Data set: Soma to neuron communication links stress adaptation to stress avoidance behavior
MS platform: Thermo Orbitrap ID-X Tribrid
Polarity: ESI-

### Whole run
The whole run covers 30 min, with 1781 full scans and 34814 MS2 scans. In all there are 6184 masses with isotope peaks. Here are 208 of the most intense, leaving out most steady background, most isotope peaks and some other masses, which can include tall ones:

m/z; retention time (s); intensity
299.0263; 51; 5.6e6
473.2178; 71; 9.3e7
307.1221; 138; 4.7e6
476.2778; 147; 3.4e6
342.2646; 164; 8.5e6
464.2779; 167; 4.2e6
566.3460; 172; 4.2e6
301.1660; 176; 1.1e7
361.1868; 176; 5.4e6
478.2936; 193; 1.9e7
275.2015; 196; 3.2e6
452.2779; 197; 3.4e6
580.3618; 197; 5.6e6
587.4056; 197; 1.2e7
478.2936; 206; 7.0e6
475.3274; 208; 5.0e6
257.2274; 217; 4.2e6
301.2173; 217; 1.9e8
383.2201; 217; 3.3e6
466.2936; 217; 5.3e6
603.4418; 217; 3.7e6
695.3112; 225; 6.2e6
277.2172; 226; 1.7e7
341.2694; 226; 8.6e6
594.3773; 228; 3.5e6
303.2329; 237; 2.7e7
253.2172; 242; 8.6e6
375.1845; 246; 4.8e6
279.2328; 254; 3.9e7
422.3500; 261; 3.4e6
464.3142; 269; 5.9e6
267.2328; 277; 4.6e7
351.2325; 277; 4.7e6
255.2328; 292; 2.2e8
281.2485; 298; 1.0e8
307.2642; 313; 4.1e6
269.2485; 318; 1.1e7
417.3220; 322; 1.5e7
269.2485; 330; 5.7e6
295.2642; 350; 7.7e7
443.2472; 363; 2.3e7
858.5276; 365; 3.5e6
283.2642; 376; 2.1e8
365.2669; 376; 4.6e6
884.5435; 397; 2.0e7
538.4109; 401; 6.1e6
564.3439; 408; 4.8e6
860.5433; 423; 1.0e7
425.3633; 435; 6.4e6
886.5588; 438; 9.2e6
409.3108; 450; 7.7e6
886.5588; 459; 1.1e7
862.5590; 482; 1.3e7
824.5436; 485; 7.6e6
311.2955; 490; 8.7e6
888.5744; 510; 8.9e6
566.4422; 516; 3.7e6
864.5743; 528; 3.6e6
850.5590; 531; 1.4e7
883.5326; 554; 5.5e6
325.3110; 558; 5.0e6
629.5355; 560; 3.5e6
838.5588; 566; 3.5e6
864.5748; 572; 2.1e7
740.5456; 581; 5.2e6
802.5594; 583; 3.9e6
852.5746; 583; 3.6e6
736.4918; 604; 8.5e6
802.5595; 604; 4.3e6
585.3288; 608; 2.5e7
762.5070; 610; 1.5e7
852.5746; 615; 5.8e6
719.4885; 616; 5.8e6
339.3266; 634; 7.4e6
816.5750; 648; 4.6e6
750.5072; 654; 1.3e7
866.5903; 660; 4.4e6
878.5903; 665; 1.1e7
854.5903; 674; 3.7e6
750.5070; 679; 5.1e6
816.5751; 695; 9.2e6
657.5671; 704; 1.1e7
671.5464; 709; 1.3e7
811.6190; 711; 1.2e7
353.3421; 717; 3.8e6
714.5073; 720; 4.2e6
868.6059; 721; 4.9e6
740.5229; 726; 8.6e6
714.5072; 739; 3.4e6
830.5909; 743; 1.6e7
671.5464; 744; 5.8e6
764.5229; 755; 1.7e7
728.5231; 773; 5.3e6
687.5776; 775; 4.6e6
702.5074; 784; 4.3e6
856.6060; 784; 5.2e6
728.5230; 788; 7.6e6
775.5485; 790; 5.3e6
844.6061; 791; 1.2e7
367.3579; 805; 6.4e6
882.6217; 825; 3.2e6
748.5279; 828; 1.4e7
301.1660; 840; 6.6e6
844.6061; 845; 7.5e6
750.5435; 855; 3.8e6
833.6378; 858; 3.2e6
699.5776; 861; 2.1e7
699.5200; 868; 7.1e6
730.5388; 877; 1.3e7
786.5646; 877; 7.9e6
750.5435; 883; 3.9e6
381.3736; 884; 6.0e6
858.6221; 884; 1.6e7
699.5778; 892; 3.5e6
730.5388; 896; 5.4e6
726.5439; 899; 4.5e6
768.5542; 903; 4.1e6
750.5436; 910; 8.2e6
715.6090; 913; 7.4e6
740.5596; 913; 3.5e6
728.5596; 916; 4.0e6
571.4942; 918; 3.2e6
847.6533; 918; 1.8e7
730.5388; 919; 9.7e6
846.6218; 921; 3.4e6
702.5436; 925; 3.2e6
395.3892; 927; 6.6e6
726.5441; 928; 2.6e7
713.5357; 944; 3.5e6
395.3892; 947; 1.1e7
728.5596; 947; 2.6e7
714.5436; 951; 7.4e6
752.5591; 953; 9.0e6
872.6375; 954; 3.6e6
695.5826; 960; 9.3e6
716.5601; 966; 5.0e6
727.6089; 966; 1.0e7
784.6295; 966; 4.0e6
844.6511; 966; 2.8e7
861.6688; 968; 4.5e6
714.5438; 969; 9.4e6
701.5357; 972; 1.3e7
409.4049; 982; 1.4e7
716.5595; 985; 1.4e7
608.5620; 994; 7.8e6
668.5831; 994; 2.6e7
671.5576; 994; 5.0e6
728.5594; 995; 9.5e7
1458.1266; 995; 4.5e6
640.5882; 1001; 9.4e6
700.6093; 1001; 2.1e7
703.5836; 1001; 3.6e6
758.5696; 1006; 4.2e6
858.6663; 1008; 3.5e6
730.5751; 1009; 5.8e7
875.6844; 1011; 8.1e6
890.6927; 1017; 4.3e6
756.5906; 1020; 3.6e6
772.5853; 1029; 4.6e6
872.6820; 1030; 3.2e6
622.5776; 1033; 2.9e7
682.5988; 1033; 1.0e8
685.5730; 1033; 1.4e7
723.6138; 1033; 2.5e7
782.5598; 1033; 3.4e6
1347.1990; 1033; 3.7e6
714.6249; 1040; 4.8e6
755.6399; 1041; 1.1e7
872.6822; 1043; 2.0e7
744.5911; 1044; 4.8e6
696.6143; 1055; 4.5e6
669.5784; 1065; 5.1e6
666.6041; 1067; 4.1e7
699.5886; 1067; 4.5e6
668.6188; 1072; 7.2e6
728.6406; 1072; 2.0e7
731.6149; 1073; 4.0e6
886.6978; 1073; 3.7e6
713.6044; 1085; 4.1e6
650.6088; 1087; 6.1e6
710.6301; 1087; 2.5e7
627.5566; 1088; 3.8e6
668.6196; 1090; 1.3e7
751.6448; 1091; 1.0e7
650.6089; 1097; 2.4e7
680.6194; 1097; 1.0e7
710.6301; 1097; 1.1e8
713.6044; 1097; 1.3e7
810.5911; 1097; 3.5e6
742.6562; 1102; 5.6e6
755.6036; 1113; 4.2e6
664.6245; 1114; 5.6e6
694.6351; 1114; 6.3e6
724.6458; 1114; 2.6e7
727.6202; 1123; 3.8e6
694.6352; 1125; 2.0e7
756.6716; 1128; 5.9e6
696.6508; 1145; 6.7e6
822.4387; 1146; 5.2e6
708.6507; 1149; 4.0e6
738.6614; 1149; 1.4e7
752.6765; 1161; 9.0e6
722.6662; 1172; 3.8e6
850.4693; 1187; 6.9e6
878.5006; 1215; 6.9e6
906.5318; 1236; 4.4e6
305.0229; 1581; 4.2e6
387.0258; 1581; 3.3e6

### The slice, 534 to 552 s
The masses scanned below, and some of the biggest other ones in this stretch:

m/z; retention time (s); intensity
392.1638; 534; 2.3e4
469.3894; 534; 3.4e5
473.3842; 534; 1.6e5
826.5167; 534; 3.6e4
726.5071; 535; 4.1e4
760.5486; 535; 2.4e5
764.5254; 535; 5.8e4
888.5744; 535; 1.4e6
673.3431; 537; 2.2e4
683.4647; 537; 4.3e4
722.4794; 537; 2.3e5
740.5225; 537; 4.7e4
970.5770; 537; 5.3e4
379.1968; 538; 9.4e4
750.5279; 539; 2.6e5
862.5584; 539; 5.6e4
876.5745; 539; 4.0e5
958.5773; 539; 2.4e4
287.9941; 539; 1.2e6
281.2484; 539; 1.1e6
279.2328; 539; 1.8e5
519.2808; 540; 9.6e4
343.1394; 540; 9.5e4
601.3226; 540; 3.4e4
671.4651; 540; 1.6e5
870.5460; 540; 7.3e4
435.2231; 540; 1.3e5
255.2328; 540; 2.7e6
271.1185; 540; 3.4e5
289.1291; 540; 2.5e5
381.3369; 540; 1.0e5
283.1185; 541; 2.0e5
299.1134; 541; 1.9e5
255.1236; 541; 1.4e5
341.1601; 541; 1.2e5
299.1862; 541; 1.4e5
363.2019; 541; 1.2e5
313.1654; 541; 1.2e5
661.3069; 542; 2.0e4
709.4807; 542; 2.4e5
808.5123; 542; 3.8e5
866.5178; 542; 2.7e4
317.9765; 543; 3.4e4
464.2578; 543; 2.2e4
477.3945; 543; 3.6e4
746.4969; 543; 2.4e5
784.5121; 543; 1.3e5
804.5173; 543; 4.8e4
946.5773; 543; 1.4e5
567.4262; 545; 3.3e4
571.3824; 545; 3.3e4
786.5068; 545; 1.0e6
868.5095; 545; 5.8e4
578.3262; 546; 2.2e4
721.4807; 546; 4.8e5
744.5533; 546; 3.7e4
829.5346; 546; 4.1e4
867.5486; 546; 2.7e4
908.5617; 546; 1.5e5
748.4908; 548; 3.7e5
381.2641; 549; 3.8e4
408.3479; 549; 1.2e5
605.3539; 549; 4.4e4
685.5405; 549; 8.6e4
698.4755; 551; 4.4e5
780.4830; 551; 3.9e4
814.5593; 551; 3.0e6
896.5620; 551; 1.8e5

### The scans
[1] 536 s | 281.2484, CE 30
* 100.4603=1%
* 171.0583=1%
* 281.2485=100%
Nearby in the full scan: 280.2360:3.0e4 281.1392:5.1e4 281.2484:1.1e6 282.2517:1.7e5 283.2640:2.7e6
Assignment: Tentative composition C18H33O2-. A better scan would help confirm this.

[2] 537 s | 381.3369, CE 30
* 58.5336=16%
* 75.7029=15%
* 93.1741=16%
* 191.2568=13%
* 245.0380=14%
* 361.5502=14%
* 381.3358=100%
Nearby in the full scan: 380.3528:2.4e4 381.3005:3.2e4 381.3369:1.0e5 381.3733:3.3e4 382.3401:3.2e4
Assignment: Tentative composition C24H45O3-. A better scan would help confirm this. The spectrum may be mixed.

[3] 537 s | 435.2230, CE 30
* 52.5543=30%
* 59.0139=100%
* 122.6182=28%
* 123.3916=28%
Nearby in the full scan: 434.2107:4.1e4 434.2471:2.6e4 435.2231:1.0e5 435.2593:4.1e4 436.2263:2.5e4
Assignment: Tentative composition C20H35O10-. A better scan would help confirm this.
Peaks:
- m/z 59.0139 C2H3O2-

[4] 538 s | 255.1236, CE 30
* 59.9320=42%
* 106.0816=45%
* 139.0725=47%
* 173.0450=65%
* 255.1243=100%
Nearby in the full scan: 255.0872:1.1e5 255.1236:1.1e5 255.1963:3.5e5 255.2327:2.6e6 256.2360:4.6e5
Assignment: Composition C13H19O5-; not identified further. The spectrum may be mixed.

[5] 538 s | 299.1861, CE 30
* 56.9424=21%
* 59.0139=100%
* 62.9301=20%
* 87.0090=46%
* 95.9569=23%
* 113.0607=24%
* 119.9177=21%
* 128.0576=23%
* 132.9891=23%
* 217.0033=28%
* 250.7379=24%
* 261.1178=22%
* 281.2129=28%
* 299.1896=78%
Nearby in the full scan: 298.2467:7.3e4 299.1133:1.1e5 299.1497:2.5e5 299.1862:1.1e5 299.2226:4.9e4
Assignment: Ranked ion formulas (unconfirmed): C16H27O5- 0.47. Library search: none. The spectrum may be mixed.

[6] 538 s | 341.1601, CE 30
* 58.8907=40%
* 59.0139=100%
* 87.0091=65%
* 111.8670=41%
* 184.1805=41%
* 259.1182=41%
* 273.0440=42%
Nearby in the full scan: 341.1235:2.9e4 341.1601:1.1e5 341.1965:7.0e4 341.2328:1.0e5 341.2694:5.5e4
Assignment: Tentative composition C17H25O7-. The spectrum may be mixed.
Peaks:
- m/z 59.0139 C2H3O2-
- m/z 87.0091 C3H3O3-
- m/z 259.1182 C12H19O6- loss of C5H6O

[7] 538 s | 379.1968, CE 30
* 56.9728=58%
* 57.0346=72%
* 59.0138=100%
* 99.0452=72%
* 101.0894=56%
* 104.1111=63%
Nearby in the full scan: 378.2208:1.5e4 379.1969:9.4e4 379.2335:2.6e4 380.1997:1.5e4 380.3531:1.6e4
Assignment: Tentative composition C17H31O9-.
Peaks:
- m/z 57.0346 C3H5O-
- m/z 59.0138 C2H3O2-
- m/z 99.0452 C5H7O2-

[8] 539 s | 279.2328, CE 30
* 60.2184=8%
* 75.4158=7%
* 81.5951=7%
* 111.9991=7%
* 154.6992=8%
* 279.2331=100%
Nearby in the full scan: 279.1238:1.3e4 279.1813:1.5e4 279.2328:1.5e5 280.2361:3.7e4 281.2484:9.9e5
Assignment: Composition C18H31O2-; not identified further. A better scan would help confirm this.

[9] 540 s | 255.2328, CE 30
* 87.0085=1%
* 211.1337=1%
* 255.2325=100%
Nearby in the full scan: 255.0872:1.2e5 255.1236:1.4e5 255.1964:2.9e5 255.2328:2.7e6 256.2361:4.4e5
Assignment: Tentative composition C16H31O2-. A better scan would help confirm this.

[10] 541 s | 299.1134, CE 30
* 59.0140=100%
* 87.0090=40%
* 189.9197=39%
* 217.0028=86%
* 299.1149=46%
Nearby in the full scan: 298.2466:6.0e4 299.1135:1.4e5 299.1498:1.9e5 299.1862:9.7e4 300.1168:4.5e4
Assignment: Tentative composition C14H19O7-. The spectrum may be mixed.
Peaks:
- m/z 59.0140 C2H3O2-
- m/z 87.0090 C3H3O3-
- m/z 299.1149 precursor

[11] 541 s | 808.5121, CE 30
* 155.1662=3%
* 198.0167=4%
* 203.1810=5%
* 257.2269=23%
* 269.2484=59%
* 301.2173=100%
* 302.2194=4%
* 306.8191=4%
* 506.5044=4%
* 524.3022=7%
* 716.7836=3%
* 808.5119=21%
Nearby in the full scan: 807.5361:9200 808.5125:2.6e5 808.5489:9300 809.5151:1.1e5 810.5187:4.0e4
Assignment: Likely the lipid PE 38:6 (C43H74NO8P, [M+HCOO]-).
Peaks:
- m/z 203.1810 C15H23-
- m/z 257.2269 C19H29-
- m/z 269.2484 C17H33O2-
- m/z 301.2173 C20H29O2-
- m/z 808.5119 precursor

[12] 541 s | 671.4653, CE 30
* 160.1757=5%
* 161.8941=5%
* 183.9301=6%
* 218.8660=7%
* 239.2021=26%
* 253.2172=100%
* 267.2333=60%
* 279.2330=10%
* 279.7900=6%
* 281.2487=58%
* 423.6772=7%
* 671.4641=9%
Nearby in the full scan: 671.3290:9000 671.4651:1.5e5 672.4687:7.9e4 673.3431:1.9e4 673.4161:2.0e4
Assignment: Likely formula C37H69O8P ([M-H]-, ion C37H68O8P-).
Peaks:
- m/z 239.2021 C15H27O2-
- m/z 253.2172 C16H29O2-
- m/z 267.2333 C17H31O2-
- m/z 279.2330 C18H31O2-
- m/z 281.2487 C18H33O2-
- m/z 671.4641 precursor

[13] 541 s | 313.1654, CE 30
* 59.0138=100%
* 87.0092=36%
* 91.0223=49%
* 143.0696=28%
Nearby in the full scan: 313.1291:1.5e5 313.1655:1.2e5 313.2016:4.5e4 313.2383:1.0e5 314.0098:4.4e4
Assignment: Tentative composition C16H25O6-. A better scan would help confirm this. The spectrum may be mixed.
Peaks:
- m/z 59.0138 C2H3O2-
- m/z 87.0092 C3H3O3-

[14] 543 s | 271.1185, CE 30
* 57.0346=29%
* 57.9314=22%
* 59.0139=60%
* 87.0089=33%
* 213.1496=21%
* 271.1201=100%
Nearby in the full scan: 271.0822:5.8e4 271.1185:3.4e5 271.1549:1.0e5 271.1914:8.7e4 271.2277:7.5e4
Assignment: Tentative composition C13H19O6-. The spectrum may be mixed.
Peaks:
- m/z 57.0346 C3H5O-
- m/z 59.0139 C2H3O2-
- m/z 87.0089 C3H3O3-
- m/z 271.1201 precursor

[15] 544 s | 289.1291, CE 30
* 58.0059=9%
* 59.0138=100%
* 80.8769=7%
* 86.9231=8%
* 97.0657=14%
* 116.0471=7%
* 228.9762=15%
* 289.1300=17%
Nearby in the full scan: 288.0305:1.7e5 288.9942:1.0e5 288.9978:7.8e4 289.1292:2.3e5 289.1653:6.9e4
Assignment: Tentative composition C13H21O7-. The spectrum may be mixed.
Peaks:
- m/z 59.0138 C2H3O2-
- m/z 97.0657 C6H9O-
- m/z 289.1300 precursor

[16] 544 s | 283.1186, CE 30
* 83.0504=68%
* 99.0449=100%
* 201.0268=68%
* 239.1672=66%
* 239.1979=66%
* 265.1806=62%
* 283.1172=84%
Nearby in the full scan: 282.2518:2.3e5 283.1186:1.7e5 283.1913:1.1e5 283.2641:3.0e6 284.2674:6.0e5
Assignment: Tentative composition C14H19O6-. The spectrum may be mixed.

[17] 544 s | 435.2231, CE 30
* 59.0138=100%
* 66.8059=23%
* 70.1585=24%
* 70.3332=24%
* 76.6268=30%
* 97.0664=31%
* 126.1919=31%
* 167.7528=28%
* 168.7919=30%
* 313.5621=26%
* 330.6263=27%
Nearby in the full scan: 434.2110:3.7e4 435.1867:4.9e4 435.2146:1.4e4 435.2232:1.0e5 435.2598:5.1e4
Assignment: Tentative composition C20H35O10-. Much of the strong signal is not assigned to this ion. The spectrum may be mixed.

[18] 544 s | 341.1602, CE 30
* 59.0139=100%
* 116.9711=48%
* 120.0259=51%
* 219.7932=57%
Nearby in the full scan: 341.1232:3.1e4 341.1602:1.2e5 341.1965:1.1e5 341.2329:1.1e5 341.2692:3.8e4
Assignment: Tentative composition C17H25O7-. The spectrum may be mixed.

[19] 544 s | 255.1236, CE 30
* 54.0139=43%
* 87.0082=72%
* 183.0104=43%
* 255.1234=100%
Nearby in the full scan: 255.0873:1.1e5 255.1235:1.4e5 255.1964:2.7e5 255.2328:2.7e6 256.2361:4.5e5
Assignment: Tentative composition C13H19O5-. The spectrum may be mixed.

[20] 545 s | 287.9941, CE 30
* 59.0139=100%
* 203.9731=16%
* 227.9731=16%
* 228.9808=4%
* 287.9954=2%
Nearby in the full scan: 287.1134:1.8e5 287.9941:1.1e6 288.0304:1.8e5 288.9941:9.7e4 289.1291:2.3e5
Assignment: Mass differences fit C2H4O2 to 227.9731. Ranked ion formulas (unconfirmed): C8H8N3O5P2- 0.66; C6H11NO8PS- 0.20. Top candidate: [M-H]- of C8H9N3O5P2. If C8H8N3O5P2-: fragment formulas: 227.9731 C6H4N3O3P2-, 203.9731 C4H4N3O3P2-, 59.0139 C2H3O2-. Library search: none.

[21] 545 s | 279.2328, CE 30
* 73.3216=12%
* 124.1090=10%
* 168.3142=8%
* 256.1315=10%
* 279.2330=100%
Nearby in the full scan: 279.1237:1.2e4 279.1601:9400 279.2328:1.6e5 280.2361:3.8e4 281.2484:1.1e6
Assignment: Composition C18H31O2-; not identified further. A better scan would help confirm this.

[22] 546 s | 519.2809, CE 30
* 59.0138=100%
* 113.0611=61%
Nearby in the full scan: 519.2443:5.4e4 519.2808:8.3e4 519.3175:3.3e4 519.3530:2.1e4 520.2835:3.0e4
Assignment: Tentative composition C25H43O11-. This ion alone may not settle the call. The spectrum may be mixed.
Peaks:
- m/z 59.0138 C2H3O2-
- m/z 113.0611 C6H9O2-

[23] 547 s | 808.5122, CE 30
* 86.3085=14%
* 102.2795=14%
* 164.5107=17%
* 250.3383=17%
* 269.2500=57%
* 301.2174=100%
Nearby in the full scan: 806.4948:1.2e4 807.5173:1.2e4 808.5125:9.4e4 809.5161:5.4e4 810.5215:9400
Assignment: Tentative composition C44H75NO10P-.

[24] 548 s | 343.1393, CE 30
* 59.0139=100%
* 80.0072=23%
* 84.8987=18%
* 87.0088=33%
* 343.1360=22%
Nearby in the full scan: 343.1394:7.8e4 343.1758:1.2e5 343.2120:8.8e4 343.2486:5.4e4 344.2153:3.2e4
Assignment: Tentative composition C16H23O8-. The spectrum may be mixed.
Peaks:
- m/z 59.0139 C2H3O2-
- m/z 87.0088 C3H3O3-
- m/z 343.1360 precursor

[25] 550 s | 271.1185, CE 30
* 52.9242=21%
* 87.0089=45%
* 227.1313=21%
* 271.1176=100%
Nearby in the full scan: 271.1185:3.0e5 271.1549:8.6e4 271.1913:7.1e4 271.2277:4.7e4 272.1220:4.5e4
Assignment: Tentative composition C13H19O6-.
Peaks:
- m/z 87.0089 C3H3O3-
- m/z 271.1176 precursor

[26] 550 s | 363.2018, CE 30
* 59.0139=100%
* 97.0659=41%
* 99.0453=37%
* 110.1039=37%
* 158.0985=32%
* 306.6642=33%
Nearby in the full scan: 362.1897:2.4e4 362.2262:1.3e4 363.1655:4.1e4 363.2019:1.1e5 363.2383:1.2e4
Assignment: Composition C17H31O8-; not identified further. A better scan would help confirm this.
Peaks:
- m/z 59.0139 C2H3O2-
- m/z 97.0659 C6H9O-
- m/z 99.0453 C5H7O2-

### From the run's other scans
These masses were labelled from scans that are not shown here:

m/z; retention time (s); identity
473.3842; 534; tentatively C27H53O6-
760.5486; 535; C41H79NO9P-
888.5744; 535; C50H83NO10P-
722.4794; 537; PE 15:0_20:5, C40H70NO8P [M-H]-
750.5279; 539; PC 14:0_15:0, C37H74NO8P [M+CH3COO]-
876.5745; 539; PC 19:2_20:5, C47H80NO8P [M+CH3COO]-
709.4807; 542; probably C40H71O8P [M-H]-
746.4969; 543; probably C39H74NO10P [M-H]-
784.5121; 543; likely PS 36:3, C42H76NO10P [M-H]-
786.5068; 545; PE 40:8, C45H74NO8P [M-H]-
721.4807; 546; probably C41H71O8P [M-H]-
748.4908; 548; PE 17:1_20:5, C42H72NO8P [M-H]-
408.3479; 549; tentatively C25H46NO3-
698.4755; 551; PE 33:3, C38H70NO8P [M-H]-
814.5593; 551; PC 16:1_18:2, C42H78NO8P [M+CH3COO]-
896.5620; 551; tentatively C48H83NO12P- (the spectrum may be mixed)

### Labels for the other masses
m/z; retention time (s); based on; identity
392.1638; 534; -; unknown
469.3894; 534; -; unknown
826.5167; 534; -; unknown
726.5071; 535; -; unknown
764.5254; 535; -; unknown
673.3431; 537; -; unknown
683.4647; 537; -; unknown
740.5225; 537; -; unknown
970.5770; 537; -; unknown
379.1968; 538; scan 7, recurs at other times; tentatively C17H31O9- (perhaps background, or a peak's tail)
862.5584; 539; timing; probably [M+HCOO]- of the molecule that gives 876.5745 (PC 19:2_20:5)
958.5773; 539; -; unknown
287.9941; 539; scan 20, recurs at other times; unknown (perhaps background, or a peak's tail)
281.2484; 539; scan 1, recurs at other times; tentatively C18H33O2- (perhaps background, or a peak's tail)
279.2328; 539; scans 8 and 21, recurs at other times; probably C18H31O2- (perhaps background, or a peak's tail)
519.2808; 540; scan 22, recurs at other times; tentatively C25H43O11- (the spectrum may be mixed) (perhaps background, or a peak's tail)
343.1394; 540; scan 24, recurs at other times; tentatively C16H23O8- (the spectrum may be mixed) (perhaps background, or a peak's tail)
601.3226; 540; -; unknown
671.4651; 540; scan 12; probably C37H69O8P [M-H]-
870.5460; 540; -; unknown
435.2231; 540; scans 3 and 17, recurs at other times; tentatively C20H35O10- (perhaps background, or a peak's tail)
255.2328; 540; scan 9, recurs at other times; tentatively C16H31O2- (perhaps background, or a peak's tail)
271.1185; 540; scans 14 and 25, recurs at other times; tentatively C13H19O6- (the spectrum may be mixed) (perhaps background, or a peak's tail)
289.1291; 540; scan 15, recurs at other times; tentatively C13H21O7- (the spectrum may be mixed) (perhaps background, or a peak's tail)
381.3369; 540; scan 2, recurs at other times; tentatively C24H45O3- (the spectrum may be mixed) (perhaps background, or a peak's tail)
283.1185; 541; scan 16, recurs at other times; tentatively C14H19O6- (the spectrum may be mixed) (perhaps background, or a peak's tail)
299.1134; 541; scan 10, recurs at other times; tentatively C14H19O7- (the spectrum may be mixed) (perhaps background, or a peak's tail)
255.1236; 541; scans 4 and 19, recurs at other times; probably C13H19O5- (the spectrum may be mixed) (perhaps background, or a peak's tail)
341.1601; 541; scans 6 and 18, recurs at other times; tentatively C17H25O7- (the spectrum may be mixed) (perhaps background, or a peak's tail)
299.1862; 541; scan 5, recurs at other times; unknown (perhaps background, or a peak's tail)
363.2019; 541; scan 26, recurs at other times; probably C17H31O8- (perhaps background, or a peak's tail)
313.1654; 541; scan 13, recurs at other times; tentatively C16H25O6- (the spectrum may be mixed) (perhaps background, or a peak's tail)
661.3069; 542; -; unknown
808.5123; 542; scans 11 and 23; likely PE 38:6, C43H74NO8P [M+HCOO]-
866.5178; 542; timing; probably [M-H+CH3COONa]- of the molecule that gives 784.5121 (likely PS 36:3)
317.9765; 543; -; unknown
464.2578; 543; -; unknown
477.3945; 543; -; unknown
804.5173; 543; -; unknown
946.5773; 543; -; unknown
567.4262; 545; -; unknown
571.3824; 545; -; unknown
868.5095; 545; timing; probably [M-H+CH3COONa]- of the molecule that gives 786.5068 (PE 40:8)
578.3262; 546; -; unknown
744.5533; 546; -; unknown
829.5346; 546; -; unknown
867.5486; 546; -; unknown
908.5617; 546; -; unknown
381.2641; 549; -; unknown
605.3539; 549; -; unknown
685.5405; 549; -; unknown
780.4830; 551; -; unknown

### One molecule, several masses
- At 539 s, 2 masses probably come from one molecule, PC 19:2_20:5 (C47H80NO8P): 876.5745 [M+CH3COO]- and 862.5584 [M+HCOO]-.
- At 543 s, 2 masses probably come from one molecule, likely PS 36:3 (C42H76NO10P): 784.5121 [M-H]- and 866.5178 [M-H+CH3COONa]-.
- At 545 s, 2 masses probably come from one molecule, PE 40:8 (C45H74NO8P): 786.5068 [M-H]- and 868.5095 [M-H+CH3COONa]-.